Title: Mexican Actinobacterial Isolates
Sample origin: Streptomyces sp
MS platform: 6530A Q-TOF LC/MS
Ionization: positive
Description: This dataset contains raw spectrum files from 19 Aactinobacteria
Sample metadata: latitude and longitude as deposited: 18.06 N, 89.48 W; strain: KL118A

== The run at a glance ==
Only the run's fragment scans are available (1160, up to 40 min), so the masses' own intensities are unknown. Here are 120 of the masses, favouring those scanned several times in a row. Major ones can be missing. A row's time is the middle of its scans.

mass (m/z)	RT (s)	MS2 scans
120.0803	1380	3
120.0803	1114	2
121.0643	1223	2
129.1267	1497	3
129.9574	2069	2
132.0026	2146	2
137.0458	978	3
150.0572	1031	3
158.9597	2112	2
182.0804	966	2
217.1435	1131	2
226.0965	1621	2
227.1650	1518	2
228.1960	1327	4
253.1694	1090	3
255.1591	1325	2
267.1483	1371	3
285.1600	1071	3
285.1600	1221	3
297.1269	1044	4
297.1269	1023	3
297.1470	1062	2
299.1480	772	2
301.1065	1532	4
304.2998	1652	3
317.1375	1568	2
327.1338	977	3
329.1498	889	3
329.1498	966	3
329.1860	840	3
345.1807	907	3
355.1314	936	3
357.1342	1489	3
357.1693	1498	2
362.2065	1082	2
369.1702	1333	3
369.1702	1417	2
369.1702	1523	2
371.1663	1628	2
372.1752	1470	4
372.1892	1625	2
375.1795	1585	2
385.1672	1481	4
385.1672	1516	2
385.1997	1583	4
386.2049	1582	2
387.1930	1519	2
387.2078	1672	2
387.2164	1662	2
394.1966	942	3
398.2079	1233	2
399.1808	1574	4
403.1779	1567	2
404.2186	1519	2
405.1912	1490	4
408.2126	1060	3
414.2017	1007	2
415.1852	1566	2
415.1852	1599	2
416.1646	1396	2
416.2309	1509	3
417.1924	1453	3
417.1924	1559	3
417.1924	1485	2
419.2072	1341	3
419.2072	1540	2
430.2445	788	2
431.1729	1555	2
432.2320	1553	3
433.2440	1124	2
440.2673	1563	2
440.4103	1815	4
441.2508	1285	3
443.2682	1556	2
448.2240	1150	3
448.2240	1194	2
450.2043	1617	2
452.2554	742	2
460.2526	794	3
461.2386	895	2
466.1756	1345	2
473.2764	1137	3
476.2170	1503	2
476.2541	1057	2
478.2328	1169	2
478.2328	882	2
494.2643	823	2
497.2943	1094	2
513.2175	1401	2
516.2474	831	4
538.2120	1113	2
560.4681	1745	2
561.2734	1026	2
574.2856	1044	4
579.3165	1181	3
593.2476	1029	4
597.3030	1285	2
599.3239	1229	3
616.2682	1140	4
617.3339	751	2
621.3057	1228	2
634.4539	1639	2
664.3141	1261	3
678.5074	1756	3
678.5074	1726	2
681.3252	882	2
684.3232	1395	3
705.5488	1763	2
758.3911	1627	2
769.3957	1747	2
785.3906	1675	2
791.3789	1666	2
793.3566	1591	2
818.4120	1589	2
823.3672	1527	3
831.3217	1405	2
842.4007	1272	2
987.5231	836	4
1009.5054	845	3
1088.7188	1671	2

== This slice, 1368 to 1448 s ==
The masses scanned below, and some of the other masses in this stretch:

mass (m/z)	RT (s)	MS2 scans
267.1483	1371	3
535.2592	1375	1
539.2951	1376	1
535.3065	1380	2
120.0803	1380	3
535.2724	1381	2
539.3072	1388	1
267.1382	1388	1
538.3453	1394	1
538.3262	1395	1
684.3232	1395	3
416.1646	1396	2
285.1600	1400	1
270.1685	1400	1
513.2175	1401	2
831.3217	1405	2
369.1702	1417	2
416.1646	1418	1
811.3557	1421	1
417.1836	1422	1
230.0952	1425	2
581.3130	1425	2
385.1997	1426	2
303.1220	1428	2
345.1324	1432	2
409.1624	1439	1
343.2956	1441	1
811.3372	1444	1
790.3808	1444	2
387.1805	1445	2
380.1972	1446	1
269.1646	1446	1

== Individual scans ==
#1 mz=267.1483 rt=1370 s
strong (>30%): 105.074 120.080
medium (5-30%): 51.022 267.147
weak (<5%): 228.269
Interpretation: Tentative composition C17H19N2O+.
Peak formulas, by exact mass:
- 51.022 C4H3+
- 120.080 C8H10N+
- 267.147 C17H19N2O+ (precursor)

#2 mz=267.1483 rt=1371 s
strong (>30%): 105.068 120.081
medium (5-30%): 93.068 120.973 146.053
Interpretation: Tentative composition C17H19N2O+. This scan alone may not settle the call.
Peak formulas, by exact mass:
- 93.068 C7H9+
- 105.068 C8H9+
- 120.081 C8H10N+

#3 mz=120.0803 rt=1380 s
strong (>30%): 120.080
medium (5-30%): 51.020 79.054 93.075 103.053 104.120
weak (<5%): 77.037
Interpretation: The ion is C8H10N+.
Peak formulas, by exact mass:
- 77.037 C6H5+ loss of C2H5N
- 79.054 C6H7+ loss of C2H3N
- 103.053 C8H7+ loss of NH3
- 120.080 C8H10N+ (precursor)

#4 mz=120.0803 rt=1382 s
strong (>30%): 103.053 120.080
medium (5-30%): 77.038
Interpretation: The ion is C8H10N+.
Peak formulas, by exact mass:
- 77.038 C6H5+ loss of C2H5N
- 103.053 C8H7+ loss of NH3
- 120.080 C8H10N+ (precursor)

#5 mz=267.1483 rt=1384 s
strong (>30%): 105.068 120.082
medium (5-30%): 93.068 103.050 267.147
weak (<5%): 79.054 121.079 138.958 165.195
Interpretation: Tentative composition C17H19N2O+. This scan alone may not settle the call.
Peak formulas, by exact mass:
- 93.068 C7H9+
- 105.068 C8H9+
- 120.082 C8H10N+
- 267.147 C17H19N2O+ (precursor)

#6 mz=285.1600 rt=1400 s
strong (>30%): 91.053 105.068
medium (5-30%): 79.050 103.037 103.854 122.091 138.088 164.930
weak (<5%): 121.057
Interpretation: Ion C17H21N2O2+, likely [M+H]+ of C17H20N2O2; structure open.
Peak formulas, by exact mass:
- 91.053 C7H7+
- 105.068 C8H9+

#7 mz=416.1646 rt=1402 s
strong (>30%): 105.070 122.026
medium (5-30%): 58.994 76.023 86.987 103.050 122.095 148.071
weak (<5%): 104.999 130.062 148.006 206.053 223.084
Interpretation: Candidate ion formulas, none certain: C21H26N3O4S+ 0.51. If right, neutral C21H25N3O4S, [M+H]+. Under C21H26N3O4S+: fragments: 148.071 C4H10N3O3+, 122.095 C8H12N+, 122.026 C3H8NO2S+, 105.070 C8H9+, 103.050 C3H7N2O2+, 76.023 C2H6NS+, 58.994 C2H3S+. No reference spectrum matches.

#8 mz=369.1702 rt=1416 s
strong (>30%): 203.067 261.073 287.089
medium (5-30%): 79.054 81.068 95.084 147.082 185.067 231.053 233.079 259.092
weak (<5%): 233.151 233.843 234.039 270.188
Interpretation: Candidate ion formulas, none certain: C14H29N2O7S+ 0.09. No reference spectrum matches.

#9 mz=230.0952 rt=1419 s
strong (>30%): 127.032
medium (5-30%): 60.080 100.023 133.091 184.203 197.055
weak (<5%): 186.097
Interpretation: The ion is C9H16N3O2S+. Class: Carboxylic acids and derivatives.
Peak formulas, by exact mass:
- 60.080 C3H10N+
- 100.023 C4H6NS+
- 127.032 C5H7N2S+

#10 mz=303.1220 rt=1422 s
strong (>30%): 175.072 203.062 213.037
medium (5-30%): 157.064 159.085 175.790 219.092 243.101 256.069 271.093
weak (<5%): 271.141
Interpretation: The ion is C15H20NaO5+. This ion alone may not settle the call. Some main peaks are unassigned, so the spectrum may be mixed.

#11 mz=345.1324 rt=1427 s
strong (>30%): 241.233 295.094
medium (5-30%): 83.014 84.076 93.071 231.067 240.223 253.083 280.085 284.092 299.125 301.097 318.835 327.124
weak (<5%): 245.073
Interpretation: Neutral losses: H2O to 327.124, CH2O2 to 299.125. By mass alone: 93.071 C7H9+, 83.014 C4H3O2+. No formula scored well. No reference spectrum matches.

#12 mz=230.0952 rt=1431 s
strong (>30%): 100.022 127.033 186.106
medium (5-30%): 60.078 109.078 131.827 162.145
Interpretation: The ion is C9H16N3O2S+. Class: Carboxylic acids and derivatives.
Peak formulas, by exact mass:
- 100.022 C4H6NS+
- 127.033 C5H7N2S+
- 186.106 C8H16N3S+ loss of CO2

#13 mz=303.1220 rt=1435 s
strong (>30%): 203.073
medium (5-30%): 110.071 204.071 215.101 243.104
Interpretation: The ion is C15H20NaO5+. This ion alone may not settle the call. Some main peaks are unassigned, so the spectrum may be mixed.

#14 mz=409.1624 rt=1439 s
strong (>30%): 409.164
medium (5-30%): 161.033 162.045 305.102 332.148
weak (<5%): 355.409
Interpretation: The ion is C22H26NaO6+. This ion alone may not settle the call.

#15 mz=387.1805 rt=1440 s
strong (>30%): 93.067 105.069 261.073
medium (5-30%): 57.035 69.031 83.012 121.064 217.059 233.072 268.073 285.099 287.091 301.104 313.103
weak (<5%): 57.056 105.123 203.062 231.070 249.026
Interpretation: Tentative composition C22H27O6+.
Peak formulas, by exact mass:
- 57.035 C3H5O+
- 83.012 C4H3O2+
- 105.069 C8H9+
- 121.064 C8H9O+
- 261.073 C14H13O5+
- 287.091 C16H15O5+
- 301.104 C17H17O5+ loss of C5H10O
- 313.103 C18H17O5+ loss of C4H10O
Chance of each structure for C22H26O6 [M+H]+:
- Cc1ccc(C2OC3COC(c4ccc(C)cc4)OC3C(C(O)CO)O2)cc1 0.46
- something else 0.54

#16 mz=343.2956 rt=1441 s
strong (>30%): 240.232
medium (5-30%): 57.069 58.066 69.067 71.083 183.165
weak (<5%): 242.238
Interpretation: The ion is C19H39N2O3+. This scan alone may not settle the call.
Peak formulas, by exact mass:
- 57.069 C4H9+
- 58.066 C3H8N+
- 240.232 C15H30NO+

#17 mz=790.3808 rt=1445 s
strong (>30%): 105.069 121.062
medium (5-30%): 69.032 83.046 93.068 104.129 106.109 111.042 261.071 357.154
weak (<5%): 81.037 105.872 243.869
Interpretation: Ion C44H56NO12+, likely [2M+NH4]+ of C22H26O6; structure open. This ion alone may not settle the call.
Peak formulas, by exact mass:
- 69.032 C4H5O+
- 93.068 C7H9+
- 105.069 C8H9+
- 111.042 C6H7O2+
- 357.154 C17H25O8+

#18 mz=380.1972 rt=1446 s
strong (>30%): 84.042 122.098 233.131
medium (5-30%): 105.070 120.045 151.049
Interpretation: Ion C22H26N3O3+, likely [M+H]+ of C22H25N3O3; structure open.
Peak formulas, by exact mass:
- 105.070 C8H9+
- 120.045 C7H6NO+
- 122.098 C8H12N+
- 151.049 C7H7N2O2+
- 233.131 C18H17+
Chance of each structure for C22H25N3O3 [M+H]+:
- O=C(CCC1NC(=O)N(CCc2ccccc2)C1=O)NCCc1ccccc1 (in silico) 0.10
- O=C(CCC1NC(=O)C(Cc2ccccc2)NC1=O)NCCc1ccccc1 0.03
- something else 0.87

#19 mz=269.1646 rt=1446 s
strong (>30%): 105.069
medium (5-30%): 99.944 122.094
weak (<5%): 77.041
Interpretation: Candidate ion formulas, none certain: C15H26O2P+ 0.12. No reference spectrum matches.

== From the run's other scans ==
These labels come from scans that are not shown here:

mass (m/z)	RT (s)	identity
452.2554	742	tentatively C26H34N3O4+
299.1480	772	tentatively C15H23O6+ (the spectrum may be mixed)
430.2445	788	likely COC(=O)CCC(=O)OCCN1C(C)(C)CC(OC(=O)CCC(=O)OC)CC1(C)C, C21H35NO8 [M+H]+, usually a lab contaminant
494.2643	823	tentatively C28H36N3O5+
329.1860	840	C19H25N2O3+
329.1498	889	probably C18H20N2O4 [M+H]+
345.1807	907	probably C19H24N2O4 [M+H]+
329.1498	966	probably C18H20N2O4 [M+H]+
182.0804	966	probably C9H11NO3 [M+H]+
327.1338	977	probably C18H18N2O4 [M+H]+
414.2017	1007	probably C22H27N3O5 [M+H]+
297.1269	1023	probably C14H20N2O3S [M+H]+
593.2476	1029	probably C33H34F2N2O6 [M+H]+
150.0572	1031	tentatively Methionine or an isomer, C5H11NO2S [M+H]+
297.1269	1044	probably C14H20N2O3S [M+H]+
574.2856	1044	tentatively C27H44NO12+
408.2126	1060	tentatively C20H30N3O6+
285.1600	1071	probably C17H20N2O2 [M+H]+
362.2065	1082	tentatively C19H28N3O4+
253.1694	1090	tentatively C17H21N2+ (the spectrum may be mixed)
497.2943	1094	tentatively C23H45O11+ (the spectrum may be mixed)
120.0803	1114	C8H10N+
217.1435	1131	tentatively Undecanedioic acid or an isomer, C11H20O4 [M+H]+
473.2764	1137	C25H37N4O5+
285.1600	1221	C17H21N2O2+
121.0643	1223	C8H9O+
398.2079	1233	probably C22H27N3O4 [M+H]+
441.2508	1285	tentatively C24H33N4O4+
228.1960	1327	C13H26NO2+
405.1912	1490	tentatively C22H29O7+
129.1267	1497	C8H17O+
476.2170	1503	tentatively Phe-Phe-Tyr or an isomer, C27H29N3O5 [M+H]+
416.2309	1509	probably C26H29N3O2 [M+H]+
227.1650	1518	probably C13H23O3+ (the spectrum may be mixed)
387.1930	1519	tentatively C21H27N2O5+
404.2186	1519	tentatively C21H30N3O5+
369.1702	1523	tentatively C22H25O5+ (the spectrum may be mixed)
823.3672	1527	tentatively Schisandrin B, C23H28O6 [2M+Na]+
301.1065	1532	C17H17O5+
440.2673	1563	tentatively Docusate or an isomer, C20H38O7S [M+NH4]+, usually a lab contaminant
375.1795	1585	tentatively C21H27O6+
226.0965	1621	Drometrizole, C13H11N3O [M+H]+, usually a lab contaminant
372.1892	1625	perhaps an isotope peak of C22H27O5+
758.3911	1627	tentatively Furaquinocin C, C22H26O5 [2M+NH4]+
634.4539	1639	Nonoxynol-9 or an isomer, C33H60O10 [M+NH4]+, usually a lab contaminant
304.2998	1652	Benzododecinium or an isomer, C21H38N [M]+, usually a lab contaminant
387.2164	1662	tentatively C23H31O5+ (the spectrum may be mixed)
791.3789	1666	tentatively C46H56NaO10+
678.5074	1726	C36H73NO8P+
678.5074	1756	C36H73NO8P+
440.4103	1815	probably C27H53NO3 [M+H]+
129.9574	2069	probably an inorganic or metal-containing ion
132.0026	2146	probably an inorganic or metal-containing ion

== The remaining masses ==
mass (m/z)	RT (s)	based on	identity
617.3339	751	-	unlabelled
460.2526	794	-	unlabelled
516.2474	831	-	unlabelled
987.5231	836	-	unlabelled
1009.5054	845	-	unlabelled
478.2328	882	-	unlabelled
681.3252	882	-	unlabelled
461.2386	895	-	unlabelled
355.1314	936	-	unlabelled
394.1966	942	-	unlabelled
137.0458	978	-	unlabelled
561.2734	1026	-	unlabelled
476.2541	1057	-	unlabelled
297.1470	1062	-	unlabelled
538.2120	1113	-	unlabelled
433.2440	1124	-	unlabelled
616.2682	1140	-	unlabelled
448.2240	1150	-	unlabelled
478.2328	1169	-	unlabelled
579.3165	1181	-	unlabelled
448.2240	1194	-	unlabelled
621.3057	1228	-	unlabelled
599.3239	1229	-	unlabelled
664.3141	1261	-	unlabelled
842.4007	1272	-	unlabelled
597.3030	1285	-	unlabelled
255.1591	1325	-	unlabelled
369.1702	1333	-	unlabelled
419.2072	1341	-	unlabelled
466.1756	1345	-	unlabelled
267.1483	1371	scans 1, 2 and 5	tentatively C17H19N2O+
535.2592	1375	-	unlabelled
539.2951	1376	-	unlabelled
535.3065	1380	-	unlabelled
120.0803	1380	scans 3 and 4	C8H10N+
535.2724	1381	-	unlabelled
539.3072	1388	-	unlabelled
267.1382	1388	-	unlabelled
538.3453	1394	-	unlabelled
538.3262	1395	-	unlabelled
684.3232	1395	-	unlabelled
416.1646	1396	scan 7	unlabelled
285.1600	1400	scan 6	probably C17H20N2O2 [M+H]+
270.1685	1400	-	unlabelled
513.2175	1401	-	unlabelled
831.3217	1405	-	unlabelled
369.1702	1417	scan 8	unlabelled
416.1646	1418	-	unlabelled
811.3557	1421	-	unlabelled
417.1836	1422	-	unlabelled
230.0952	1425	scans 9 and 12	C9H16N3O2S+
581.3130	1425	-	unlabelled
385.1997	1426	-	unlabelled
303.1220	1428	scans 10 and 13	probably C15H20NaO5+ (the spectrum may be mixed)
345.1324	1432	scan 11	unlabelled
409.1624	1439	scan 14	probably C22H26NaO6+
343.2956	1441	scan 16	probably C19H39N2O3+
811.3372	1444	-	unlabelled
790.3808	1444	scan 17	probably C22H26O6 [2M+NH4]+
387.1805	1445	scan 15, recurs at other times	tentatively C22H27O6+ (perhaps background, or a peak's tail)
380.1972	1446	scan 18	probably C22H25N3O3 [M+H]+
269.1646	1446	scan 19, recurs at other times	unlabelled (perhaps background, or a peak's tail)
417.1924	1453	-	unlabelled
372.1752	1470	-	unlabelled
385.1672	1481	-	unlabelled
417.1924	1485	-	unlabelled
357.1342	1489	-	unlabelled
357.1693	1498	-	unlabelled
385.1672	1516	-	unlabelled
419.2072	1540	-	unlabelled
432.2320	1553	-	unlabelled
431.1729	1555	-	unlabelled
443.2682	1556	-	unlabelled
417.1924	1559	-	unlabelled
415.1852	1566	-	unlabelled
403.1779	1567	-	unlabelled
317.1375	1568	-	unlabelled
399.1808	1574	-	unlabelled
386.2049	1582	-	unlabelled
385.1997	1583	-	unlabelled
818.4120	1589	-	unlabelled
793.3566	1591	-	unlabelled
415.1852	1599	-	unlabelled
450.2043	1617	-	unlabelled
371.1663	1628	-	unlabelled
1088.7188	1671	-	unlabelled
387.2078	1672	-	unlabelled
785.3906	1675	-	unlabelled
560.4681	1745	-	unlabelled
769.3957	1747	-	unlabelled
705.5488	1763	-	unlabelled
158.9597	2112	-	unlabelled